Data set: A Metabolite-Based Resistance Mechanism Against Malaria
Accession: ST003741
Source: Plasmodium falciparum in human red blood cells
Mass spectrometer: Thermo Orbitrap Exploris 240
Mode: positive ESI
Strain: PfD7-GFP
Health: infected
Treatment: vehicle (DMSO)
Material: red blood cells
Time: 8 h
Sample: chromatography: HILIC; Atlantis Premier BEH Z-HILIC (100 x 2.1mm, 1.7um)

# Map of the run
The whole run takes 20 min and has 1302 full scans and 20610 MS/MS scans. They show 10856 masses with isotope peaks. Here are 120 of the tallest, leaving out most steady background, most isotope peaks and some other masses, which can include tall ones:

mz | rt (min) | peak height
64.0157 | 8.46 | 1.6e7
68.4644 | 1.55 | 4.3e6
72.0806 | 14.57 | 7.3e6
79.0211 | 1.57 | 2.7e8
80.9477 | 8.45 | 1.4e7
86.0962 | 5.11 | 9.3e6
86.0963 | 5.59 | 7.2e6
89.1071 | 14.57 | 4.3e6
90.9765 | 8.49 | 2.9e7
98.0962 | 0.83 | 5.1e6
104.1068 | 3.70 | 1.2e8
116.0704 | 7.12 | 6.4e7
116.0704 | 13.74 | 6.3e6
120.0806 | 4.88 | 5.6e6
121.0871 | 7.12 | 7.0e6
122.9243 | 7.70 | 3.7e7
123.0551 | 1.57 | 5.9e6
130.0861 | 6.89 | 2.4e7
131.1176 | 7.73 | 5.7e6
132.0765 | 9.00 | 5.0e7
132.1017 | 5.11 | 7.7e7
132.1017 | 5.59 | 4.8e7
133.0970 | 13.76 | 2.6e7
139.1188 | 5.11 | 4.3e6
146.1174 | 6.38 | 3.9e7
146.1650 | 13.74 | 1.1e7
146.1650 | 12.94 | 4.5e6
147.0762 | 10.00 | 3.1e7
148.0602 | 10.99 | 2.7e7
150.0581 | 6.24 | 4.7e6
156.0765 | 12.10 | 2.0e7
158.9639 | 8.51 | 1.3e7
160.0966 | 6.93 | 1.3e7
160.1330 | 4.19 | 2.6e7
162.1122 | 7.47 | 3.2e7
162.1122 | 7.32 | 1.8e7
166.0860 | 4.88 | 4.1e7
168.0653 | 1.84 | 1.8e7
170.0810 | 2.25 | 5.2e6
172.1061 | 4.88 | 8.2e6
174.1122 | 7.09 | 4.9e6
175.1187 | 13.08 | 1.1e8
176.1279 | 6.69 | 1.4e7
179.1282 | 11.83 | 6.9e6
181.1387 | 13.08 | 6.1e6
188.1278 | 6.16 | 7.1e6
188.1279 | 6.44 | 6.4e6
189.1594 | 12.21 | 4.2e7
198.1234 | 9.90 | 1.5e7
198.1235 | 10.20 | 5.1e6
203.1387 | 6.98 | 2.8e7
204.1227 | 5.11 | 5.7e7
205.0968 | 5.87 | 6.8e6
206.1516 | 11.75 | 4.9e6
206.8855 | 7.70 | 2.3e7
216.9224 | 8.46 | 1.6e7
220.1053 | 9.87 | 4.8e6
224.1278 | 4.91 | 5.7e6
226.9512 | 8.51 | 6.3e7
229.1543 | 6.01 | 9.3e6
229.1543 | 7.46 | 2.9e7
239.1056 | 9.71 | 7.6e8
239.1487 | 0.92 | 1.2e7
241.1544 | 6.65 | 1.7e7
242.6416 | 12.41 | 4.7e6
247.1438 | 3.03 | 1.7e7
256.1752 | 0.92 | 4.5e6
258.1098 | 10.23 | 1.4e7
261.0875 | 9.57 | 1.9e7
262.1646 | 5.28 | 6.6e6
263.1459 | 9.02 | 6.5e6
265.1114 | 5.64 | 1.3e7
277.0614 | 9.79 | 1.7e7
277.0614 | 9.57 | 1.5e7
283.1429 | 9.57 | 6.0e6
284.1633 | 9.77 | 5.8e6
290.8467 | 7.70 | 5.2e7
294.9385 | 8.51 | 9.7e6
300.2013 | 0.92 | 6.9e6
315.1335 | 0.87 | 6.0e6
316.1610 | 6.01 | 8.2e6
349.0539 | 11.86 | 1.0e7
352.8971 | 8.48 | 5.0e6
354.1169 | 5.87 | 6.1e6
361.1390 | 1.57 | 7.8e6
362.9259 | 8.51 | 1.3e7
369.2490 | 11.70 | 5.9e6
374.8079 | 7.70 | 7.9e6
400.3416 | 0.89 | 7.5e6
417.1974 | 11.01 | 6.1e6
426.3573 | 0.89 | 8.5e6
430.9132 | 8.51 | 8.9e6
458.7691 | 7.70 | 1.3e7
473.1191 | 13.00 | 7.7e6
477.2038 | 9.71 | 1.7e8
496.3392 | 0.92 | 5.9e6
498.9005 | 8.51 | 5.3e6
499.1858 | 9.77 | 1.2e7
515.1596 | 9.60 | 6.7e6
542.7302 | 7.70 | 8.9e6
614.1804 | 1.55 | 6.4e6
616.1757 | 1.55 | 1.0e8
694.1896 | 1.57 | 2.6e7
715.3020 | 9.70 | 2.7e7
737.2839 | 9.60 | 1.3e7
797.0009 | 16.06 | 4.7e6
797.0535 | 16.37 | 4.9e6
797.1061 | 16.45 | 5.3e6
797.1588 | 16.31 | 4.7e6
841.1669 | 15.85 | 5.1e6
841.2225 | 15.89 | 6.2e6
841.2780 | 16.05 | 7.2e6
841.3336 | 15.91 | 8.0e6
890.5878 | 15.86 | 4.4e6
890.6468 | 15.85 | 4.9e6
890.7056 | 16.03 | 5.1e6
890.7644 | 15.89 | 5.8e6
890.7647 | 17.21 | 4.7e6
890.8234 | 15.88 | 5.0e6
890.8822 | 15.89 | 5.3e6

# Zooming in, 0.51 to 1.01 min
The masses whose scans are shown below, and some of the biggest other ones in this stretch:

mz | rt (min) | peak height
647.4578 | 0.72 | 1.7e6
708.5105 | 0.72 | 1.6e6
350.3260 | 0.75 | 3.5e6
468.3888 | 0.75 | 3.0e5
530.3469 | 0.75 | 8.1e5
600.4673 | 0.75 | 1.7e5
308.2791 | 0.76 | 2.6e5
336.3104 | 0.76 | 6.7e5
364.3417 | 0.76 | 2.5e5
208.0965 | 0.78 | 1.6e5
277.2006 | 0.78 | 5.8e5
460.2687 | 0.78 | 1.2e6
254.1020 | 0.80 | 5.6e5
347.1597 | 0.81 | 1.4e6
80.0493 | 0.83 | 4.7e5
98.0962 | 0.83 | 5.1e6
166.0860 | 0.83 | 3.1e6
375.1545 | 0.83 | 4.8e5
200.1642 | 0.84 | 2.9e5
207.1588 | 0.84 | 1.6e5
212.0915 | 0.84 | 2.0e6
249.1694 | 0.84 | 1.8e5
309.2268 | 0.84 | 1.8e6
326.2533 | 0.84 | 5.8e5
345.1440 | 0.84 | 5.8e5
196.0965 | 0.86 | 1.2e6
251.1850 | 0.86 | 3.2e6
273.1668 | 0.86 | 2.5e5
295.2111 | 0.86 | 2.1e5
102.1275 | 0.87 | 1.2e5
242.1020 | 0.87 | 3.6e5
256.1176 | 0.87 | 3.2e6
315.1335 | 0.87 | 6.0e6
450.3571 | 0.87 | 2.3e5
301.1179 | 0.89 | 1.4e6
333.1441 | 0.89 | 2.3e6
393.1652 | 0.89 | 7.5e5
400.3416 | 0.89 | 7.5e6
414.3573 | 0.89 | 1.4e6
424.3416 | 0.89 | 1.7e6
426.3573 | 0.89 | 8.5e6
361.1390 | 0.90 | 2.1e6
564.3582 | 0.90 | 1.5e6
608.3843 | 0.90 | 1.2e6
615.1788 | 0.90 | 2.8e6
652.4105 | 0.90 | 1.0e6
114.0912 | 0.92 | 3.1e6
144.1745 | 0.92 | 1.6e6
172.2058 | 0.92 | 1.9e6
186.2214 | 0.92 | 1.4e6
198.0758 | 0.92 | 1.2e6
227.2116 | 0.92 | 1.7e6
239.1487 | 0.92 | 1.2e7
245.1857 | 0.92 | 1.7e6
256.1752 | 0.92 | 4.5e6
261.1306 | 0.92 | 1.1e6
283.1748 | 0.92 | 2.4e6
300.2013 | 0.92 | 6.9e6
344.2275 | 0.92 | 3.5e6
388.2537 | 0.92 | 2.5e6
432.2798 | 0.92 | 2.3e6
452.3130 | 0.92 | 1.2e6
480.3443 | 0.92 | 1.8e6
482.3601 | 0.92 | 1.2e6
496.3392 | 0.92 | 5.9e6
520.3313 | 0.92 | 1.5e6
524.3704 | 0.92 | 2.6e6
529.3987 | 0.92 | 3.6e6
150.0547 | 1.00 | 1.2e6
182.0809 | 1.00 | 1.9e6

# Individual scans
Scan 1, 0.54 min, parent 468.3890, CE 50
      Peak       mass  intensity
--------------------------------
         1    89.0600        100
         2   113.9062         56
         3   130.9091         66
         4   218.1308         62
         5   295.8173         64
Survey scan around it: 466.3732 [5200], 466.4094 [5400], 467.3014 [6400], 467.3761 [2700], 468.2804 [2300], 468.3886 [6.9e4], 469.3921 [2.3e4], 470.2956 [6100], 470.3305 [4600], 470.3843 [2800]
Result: Tentative composition C24H54NO7+. A better scan would help confirm this. Some main peaks are unassigned, so the spectrum may be mixed.

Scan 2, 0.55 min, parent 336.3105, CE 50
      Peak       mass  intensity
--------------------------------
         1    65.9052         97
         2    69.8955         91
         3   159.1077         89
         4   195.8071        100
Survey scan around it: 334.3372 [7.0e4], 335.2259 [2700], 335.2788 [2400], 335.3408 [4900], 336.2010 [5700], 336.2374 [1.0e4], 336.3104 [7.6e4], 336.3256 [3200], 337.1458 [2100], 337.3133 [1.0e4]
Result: Composition C18H42NO4+; not identified further. A better scan would help confirm this. Some main peaks are unassigned, so the spectrum may be mixed.

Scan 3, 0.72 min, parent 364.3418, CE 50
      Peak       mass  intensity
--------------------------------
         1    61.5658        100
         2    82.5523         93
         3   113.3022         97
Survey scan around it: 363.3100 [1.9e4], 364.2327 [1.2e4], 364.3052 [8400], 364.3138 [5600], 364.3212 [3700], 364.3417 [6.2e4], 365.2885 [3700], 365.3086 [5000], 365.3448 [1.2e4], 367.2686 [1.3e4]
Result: Composition C20H46NO4+; not identified further. A better scan would help confirm this. Some main peaks are unassigned, so the spectrum may be mixed.

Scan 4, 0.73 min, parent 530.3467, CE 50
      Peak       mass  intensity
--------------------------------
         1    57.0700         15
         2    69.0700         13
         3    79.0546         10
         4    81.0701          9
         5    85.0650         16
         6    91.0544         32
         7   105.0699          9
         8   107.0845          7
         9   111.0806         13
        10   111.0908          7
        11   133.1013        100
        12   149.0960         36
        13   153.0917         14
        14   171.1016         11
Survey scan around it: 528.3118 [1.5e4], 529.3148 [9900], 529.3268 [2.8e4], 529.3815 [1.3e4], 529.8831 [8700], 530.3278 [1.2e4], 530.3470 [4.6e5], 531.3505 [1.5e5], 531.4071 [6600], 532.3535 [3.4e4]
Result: Composition C31H48NO6+; not identified further. Confidence 0.97. Likely class: Benzene and substituted derivatives.
Annotated peaks: m/z 57.0700 C4H9+; m/z 69.0700 C5H9+; m/z 79.0546 C6H7+; m/z 81.0701 C6H9+; m/z 85.0650 C5H9O+; m/z 91.0544 C7H7+; m/z 105.0699 C8H9+; m/z 107.0845 C8H11+; m/z 111.0806 C7H11O+; m/z 133.1013 C10H13+; m/z 149.0960 C10H13O+; m/z 153.0917 C9H13O2+; m/z 171.1016 C9H15O3+

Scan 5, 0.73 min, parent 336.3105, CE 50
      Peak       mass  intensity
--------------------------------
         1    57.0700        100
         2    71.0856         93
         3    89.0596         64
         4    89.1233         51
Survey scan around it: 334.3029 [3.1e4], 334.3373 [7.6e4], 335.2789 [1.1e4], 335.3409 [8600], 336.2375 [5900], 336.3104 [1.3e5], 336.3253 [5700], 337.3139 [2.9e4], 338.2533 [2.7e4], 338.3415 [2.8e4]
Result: Composition C18H42NO4+; not identified further. This ion alone may not settle the call. Confidence 0.95.
Annotated peaks: m/z 57.0700 C4H9+; m/z 71.0856 C5H11+

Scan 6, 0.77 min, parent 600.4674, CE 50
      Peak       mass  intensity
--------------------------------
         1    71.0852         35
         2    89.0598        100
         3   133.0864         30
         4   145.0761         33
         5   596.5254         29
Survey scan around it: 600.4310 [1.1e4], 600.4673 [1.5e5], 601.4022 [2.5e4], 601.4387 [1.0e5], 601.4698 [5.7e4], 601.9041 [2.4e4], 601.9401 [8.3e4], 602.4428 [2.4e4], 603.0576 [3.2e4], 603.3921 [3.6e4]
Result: [M+NH4]+ of C30H62O10: Polidocanol, CCCCCCCCCCCCOCCOCCOCCOCCOCCOCCOCCOCCOCCO, or an isomer much like it. Confidence 0.92. Likely class: Organooxygen compounds.
Annotated peaks: m/z 71.0852 C5H11+; m/z 89.0598 C4H9O2+; m/z 133.0864 C6H13O3+
Candidates for C30H62O10 [M+NH4]+, with the chance of each: Polidocanol, CCCCCCCCCCCCOCCOCCOCCOCCOCCOCCOCCOCCOCCO: 0.41; CCCCCCCOCCOCCOCCOCCOCCOCCOCCOCCOCCOCCCCC: 0.12; CCCCCCOCCOCCOCCOCCOCCOCCOCCOCCOCCOCCCCCC: 0.04; none of these: 0.43

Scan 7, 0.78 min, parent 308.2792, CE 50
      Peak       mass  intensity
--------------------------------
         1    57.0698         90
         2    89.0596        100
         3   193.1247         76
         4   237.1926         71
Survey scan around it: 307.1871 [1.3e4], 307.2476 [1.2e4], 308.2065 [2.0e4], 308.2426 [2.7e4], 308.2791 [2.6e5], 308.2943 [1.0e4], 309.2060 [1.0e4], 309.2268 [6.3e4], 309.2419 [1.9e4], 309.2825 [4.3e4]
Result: Composition C16H38NO4+; not identified further. This ion alone may not settle the call. Confidence 0.98.
Annotated peaks: m/z 57.0698 C4H9+

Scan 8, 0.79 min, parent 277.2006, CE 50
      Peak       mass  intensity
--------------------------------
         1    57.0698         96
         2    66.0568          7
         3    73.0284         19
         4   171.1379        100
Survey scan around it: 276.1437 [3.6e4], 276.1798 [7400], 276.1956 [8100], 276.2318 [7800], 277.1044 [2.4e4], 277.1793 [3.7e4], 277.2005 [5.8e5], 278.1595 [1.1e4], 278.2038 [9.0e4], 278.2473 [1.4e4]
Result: Ion C14H29O5+, likely [M+H]+ of C14H28O5; structure open. Confidence 1.00. Likely class: Fatty Acyls.
Annotated peaks: m/z 57.0698 C4H9+; m/z 73.0284 C3H5O2+; m/z 171.1379 C10H19O2+ loss of C4H10O3
Candidates for C14H28O5 [M+H]+, with the chance of each: 2-[2-(2-hydroxyethoxy)ethoxy]ethyl 2-propylpentanoate, CCCC(CCC)C(=O)OCCOCCOCCO: 0.21; 2-[2-(2-hydroxyethoxy)ethoxy]ethyl 2-ethylhexanoate, CCCCC(CC)C(=O)OCCOCCOCCO: 0.12; none of these: 0.67

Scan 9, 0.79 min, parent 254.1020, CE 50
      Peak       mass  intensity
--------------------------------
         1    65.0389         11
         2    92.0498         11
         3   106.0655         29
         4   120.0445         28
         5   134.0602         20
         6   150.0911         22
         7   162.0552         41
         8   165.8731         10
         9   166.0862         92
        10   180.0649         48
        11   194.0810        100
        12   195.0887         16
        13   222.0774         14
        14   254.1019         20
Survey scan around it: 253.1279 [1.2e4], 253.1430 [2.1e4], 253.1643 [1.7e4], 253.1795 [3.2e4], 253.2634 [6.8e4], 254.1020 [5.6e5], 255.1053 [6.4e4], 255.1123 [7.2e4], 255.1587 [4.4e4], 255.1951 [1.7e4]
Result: Composition C12H16NO5+; not identified further. Confidence 1.00.
Annotated peaks: m/z 65.0389 C5H5+ loss of C7H11NO5; m/z 92.0498 C6H6N+ loss of C6H10O5; m/z 106.0655 C7H8N+ loss of C5H8O5; m/z 120.0445 C7H6NO+ loss of C5H10O4; m/z 134.0602 C8H8NO+ loss of C4H8O4; m/z 150.0911 C9H12NO+ loss of C3H4O4; m/z 162.0552 C9H8NO2+ loss of C3H8O3; m/z 166.0862 C9H12NO2+ loss of C3H4O3; m/z 180.0649 C9H10NO3+ loss of C3H6O2; m/z 194.0810 C10H12NO3+ loss of C2H4O2; m/z 195.0887 C10H13NO3+•; m/z 254.1019 C12H16NO5+ precursor

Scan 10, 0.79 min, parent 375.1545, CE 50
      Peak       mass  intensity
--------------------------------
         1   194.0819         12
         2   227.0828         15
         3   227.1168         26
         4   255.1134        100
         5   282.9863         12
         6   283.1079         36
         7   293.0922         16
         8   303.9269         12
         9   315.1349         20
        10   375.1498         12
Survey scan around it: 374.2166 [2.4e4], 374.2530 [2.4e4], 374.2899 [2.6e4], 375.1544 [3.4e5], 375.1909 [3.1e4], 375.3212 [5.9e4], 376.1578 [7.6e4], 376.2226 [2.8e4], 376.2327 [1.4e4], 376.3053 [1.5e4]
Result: Ion C19H23N2O6+, likely [M+H]+ of C19H22N2O6; structure open. Confidence 0.92.
Annotated peaks: m/z 194.0819 C10H12NO3+ loss of C9H11NO3; m/z 255.1134 C15H15N2O2+ loss of C4H8O4; m/z 283.1079 C16H15N2O3+ loss of C3H8O3; m/z 293.0922 C17H13N2O3+

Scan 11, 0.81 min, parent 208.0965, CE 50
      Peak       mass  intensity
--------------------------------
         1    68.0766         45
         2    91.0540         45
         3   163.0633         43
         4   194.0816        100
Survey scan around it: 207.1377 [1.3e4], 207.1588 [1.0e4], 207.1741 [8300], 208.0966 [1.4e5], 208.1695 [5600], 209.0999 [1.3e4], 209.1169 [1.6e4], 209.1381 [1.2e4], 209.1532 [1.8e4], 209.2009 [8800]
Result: Composition C11H14NO3+; not identified further. Confidence 0.94.
Annotated peaks: m/z 91.0540 C7H7+ loss of C4H7NO3; m/z 163.0633 C9H9NO2+•; m/z 194.0816 C10H12NO3+ loss of CH2

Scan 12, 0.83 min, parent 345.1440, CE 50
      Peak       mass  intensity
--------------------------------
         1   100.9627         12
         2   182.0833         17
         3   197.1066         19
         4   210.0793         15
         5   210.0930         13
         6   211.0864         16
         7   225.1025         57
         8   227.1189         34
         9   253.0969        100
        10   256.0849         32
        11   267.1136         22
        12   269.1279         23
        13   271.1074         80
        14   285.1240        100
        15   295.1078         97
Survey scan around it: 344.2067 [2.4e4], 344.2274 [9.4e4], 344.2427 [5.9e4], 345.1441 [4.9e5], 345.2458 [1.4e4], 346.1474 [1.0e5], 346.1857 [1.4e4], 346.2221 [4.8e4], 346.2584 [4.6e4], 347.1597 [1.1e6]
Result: Ion C18H21N2O5+, likely [M+H]+ of C18H20N2O5; structure open. Confidence 0.98.
Annotated peaks: m/z 182.0833 C12H10N2+•; m/z 197.1066 C13H13N2+ loss of C5H8O5; m/z 210.0793 C13H10N2O+•; m/z 211.0864 C13H11N2O+ loss of C5H10O4; m/z 225.1025 C14H13N2O+ loss of C4H8O4; m/z 253.0969 C15H13N2O2+ loss of C3H8O3; m/z 256.0849 C14H12N2O3+•; m/z 267.1136 C16H15N2O2+ loss of C2H6O3; m/z 269.1279 C16H17N2O2+ loss of C2H4O3; m/z 271.1074 C15H15N2O3+ loss of C3H6O2; m/z 285.1240 C16H17N2O3+ loss of C2H4O2; m/z 295.1078 C17H15N2O3+

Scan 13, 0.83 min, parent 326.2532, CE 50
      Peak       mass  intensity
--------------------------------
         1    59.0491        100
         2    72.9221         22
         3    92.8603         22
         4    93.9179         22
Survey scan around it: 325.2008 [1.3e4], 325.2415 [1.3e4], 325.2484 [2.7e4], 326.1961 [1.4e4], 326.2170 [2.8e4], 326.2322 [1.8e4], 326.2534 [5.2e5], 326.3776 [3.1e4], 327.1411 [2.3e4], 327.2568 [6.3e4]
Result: Composition C15H36NO6+; not identified further. This ion alone may not settle the call. Confidence 0.94.
Annotated peaks: m/z 59.0491 C3H7O+

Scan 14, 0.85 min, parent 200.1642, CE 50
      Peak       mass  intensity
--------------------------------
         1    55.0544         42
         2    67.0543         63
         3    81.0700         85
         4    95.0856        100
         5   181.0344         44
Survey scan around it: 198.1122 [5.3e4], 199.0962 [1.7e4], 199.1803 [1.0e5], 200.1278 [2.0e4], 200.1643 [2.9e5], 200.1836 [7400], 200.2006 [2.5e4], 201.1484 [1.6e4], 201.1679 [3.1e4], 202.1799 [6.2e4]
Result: Composition C11H22NO2+; not identified further. Confidence 1.00.
Annotated peaks: m/z 55.0544 C4H7+ loss of C7H15NO2; m/z 67.0543 C5H7+ loss of C6H15NO2; m/z 81.0700 C6H9+ loss of C5H13NO2; m/z 95.0856 C7H11+ loss of C4H11NO2

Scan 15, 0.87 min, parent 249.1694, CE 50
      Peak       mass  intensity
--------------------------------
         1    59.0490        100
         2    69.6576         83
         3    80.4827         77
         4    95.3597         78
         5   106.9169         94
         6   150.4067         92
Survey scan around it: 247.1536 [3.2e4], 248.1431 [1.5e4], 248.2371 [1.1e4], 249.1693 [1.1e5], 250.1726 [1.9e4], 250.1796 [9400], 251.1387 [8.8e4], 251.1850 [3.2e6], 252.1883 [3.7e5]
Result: Tentative composition C12H25O5+. A better scan would help confirm this. Some main peaks are unassigned, so the spectrum may be mixed.

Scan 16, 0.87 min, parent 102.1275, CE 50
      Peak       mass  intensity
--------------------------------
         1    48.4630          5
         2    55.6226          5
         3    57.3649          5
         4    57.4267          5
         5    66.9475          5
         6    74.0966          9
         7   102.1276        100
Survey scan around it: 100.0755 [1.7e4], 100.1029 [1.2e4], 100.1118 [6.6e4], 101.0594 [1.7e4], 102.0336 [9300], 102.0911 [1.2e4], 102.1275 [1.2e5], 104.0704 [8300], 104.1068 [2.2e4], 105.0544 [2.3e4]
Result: Composition C6H16N+; not identified further. A better scan would help confirm this.

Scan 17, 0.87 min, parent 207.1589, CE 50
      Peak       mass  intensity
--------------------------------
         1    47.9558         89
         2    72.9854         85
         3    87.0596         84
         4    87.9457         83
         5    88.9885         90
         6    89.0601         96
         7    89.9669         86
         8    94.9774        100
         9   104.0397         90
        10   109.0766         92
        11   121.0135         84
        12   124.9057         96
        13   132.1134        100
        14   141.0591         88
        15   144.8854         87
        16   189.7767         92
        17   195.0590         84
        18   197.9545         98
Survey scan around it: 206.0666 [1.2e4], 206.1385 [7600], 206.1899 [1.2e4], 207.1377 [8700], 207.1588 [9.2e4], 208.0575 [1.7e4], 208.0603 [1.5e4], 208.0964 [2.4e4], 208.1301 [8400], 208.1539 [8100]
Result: Composition C10H23O4+; not identified further. A better scan would help confirm this. Some main peaks are unassigned, so the spectrum may be mixed.

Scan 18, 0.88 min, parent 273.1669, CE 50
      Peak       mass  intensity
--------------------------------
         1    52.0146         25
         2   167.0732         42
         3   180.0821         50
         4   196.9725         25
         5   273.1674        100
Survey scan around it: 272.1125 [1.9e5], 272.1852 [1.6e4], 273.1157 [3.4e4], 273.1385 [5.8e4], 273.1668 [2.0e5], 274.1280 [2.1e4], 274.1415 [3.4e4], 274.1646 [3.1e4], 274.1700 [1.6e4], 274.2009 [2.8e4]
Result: Composition C12H26NaO5+; not identified further. This ion alone may not settle the call.

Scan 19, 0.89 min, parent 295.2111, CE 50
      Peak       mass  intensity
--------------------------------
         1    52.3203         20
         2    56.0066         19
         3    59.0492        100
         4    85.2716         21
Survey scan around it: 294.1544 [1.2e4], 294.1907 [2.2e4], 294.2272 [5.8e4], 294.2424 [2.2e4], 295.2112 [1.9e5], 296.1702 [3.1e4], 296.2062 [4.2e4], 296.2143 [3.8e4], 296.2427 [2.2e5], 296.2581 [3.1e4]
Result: Tentative composition C14H31O6+. A better scan would help confirm this. Confidence 0.89.
Annotated peaks: m/z 59.0492 C3H7O+

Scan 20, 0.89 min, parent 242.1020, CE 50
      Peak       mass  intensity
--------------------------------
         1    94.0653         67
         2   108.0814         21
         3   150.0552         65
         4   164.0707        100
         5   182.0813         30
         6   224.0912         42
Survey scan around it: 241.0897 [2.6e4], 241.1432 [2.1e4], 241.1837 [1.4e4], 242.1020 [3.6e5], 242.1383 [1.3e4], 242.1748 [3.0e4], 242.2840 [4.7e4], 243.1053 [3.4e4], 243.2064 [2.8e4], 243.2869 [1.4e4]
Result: Composition C11H16NO5+; not identified further. Confidence 1.00.
Annotated peaks: m/z 94.0653 C6H8N+ loss of C5H8O5; m/z 108.0814 C7H10N+ loss of C4H6O5; m/z 150.0552 C8H8NO2+ loss of C3H8O3; m/z 164.0707 C9H10NO2+ loss of C2H6O3; m/z 182.0813 C9H12NO3+ loss of C2H4O2; m/z 224.0912 C11H14NO4+ loss of H2O

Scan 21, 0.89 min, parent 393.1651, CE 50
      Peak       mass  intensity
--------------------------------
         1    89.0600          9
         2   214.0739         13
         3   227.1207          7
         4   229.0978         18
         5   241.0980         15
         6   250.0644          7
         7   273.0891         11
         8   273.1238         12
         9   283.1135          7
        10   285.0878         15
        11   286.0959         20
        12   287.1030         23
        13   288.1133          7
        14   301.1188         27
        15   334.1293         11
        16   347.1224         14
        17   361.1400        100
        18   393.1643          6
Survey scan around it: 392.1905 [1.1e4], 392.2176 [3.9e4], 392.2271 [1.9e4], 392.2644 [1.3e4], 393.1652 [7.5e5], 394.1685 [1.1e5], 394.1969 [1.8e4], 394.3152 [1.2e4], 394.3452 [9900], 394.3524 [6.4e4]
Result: Tentative composition C19H25N2O7+. Confidence 0.70.
Annotated peaks: m/z 89.0600 C4H9O2+; m/z 214.0739 C12H10N2O2+•; m/z 229.0978 C13H13N2O2+ loss of C6H12O5; m/z 241.0980 C14H13N2O2+ loss of C5H12O5; m/z 273.1238 C15H17N2O3+ loss of C4H8O4; m/z 287.1030 C15H15N2O4+ loss of C4H10O3; m/z 301.1188 C16H17N2O4+ loss of C3H8O3; m/z 334.1293 C17H20NO6+ loss of C2H5NO; m/z 361.1400 C18H21N2O6+ loss of CH4O; m/z 393.1643 C19H25N2O7+ precursor

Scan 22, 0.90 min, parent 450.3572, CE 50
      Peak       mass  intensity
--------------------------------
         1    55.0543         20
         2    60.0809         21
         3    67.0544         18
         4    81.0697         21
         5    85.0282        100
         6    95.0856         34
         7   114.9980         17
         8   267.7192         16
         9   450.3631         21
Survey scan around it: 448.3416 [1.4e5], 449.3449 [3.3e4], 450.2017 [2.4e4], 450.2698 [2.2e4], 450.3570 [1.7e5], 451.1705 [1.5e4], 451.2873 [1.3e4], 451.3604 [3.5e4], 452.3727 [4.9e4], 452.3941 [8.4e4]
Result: Composition C27H48NO4+; not identified further. Confidence 1.00. Likely class: Fatty Acyls.
Annotated peaks: m/z 55.0543 C4H7+; m/z 60.0809 C3H10N+; m/z 67.0544 C5H7+; m/z 81.0697 C6H9+; m/z 85.0282 C4H5O2+; m/z 95.0856 C7H11+

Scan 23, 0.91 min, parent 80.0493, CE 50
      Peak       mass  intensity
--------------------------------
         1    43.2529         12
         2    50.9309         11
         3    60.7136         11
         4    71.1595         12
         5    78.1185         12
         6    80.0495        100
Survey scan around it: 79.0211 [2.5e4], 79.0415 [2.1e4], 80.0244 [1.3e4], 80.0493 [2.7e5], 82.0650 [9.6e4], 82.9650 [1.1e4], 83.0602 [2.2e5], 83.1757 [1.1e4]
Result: Composition C5H6N+; not identified further. Possibly formed in the source.

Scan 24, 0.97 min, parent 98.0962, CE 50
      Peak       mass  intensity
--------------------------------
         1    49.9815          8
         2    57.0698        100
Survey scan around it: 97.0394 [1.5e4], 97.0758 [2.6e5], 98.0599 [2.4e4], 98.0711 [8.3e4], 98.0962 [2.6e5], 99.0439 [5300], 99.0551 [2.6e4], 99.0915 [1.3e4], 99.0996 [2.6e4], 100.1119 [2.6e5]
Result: Composition C6H12N+; not identified further. A better scan would help confirm this. Confidence 0.98.
Annotated peaks: m/z 57.0698 C4H9+ loss of C2H3N

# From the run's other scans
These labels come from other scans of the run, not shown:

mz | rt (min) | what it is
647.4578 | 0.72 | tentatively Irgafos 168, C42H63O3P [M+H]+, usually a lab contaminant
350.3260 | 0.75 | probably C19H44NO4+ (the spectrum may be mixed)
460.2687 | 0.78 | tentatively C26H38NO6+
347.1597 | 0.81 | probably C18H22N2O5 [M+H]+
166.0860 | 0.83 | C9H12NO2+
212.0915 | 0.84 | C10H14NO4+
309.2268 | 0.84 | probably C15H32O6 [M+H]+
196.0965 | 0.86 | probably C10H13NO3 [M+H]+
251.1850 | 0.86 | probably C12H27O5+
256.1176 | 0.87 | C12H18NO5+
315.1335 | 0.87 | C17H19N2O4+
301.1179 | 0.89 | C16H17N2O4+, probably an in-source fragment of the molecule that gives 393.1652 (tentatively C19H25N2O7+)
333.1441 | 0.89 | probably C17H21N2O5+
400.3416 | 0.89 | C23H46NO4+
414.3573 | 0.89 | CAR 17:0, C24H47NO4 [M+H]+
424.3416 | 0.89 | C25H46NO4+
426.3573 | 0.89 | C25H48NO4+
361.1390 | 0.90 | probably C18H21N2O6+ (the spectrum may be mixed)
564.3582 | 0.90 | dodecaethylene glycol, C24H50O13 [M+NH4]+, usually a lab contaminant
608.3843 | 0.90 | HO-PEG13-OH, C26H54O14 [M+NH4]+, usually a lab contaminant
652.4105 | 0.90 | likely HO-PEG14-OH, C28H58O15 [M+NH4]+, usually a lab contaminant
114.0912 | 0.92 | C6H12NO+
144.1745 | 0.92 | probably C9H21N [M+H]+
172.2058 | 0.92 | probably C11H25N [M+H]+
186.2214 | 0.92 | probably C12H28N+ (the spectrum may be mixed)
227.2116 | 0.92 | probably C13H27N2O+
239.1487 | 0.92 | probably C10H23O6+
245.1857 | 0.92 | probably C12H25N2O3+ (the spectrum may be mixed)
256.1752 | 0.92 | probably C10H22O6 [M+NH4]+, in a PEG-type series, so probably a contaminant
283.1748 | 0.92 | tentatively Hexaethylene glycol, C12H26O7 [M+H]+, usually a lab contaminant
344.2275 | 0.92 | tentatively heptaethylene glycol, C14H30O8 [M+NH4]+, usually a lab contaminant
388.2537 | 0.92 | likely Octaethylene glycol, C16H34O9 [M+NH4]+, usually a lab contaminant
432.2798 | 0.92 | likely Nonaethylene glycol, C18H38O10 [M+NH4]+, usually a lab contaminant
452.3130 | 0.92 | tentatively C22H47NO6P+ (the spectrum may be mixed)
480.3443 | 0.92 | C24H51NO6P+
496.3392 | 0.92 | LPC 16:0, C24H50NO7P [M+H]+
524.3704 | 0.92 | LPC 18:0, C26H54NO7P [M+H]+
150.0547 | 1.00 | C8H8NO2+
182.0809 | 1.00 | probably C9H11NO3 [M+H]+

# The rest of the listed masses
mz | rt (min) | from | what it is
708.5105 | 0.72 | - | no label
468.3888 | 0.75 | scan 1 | tentatively C24H54NO7+ (the spectrum may be mixed)
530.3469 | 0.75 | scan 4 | C31H48NO6+
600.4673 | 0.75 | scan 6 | Polidocanol or an isomer, C30H62O10 [M+NH4]+, usually a lab contaminant
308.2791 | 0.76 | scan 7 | probably C16H38NO4+
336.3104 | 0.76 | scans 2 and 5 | probably C18H42NO4+ (the spectrum may be mixed)
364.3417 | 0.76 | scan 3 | probably C20H46NO4+ (the spectrum may be mixed)
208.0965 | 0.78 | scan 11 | C11H14NO3+
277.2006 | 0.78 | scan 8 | probably C14H28O5 [M+H]+
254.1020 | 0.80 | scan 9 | C12H16NO5+
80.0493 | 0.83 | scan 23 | probably C5H6N+
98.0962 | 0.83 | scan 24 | probably C6H12N+
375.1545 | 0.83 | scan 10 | probably C19H22N2O6 [M+H]+
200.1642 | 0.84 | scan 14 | C11H22NO2+
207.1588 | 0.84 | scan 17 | probably C10H23O4+ (the spectrum may be mixed)
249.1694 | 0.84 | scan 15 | tentatively C12H25O5+ (the spectrum may be mixed)
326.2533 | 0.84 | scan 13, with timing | probably [M+NH4]+ of the molecule that gives 309.2268 (C15H32O6)
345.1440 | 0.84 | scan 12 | probably C18H20N2O5 [M+H]+
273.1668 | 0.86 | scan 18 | probably C12H26NaO5+
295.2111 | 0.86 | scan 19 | tentatively C14H31O6+
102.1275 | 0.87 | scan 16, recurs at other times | probably C6H16N+ (perhaps background, or a peak's tail)
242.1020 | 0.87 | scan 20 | C11H16NO5+
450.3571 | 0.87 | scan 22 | C27H48NO4+
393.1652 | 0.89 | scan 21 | tentatively C19H25N2O7+
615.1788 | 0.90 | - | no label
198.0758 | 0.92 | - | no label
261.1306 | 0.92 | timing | probably [M+Na]+ of the molecule that gives 256.1752 (C10H22O6), in a PEG-type series, so probably a contaminant
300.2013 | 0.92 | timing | probably [M+NH4]+ of the molecule that gives 283.1748 (tentatively Hexaethylene glycol), usually a lab contaminant
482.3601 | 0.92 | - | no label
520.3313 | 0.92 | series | probably a PEG-type polymer or detergent, one of a series 44.026 Da apart in neutral mass
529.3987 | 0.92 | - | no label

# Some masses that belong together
- At 0.84 min, 2 masses probably come from one molecule, C15H32O6: 309.2268 [M+H]+ and 326.2533 [M+NH4]+.
- At 0.92 min, 2 masses probably come from one molecule, tentatively Hexaethylene glycol (C12H26O7), usually a lab contaminant: 283.1748 [M+H]+ and 300.2013 [M+NH4]+.
- At 0.92 min, 2 masses probably come from one molecule, C10H22O6, in a PEG-type series, so probably a contaminant: 256.1752 [M+NH4]+ and 261.1306 [M+Na]+.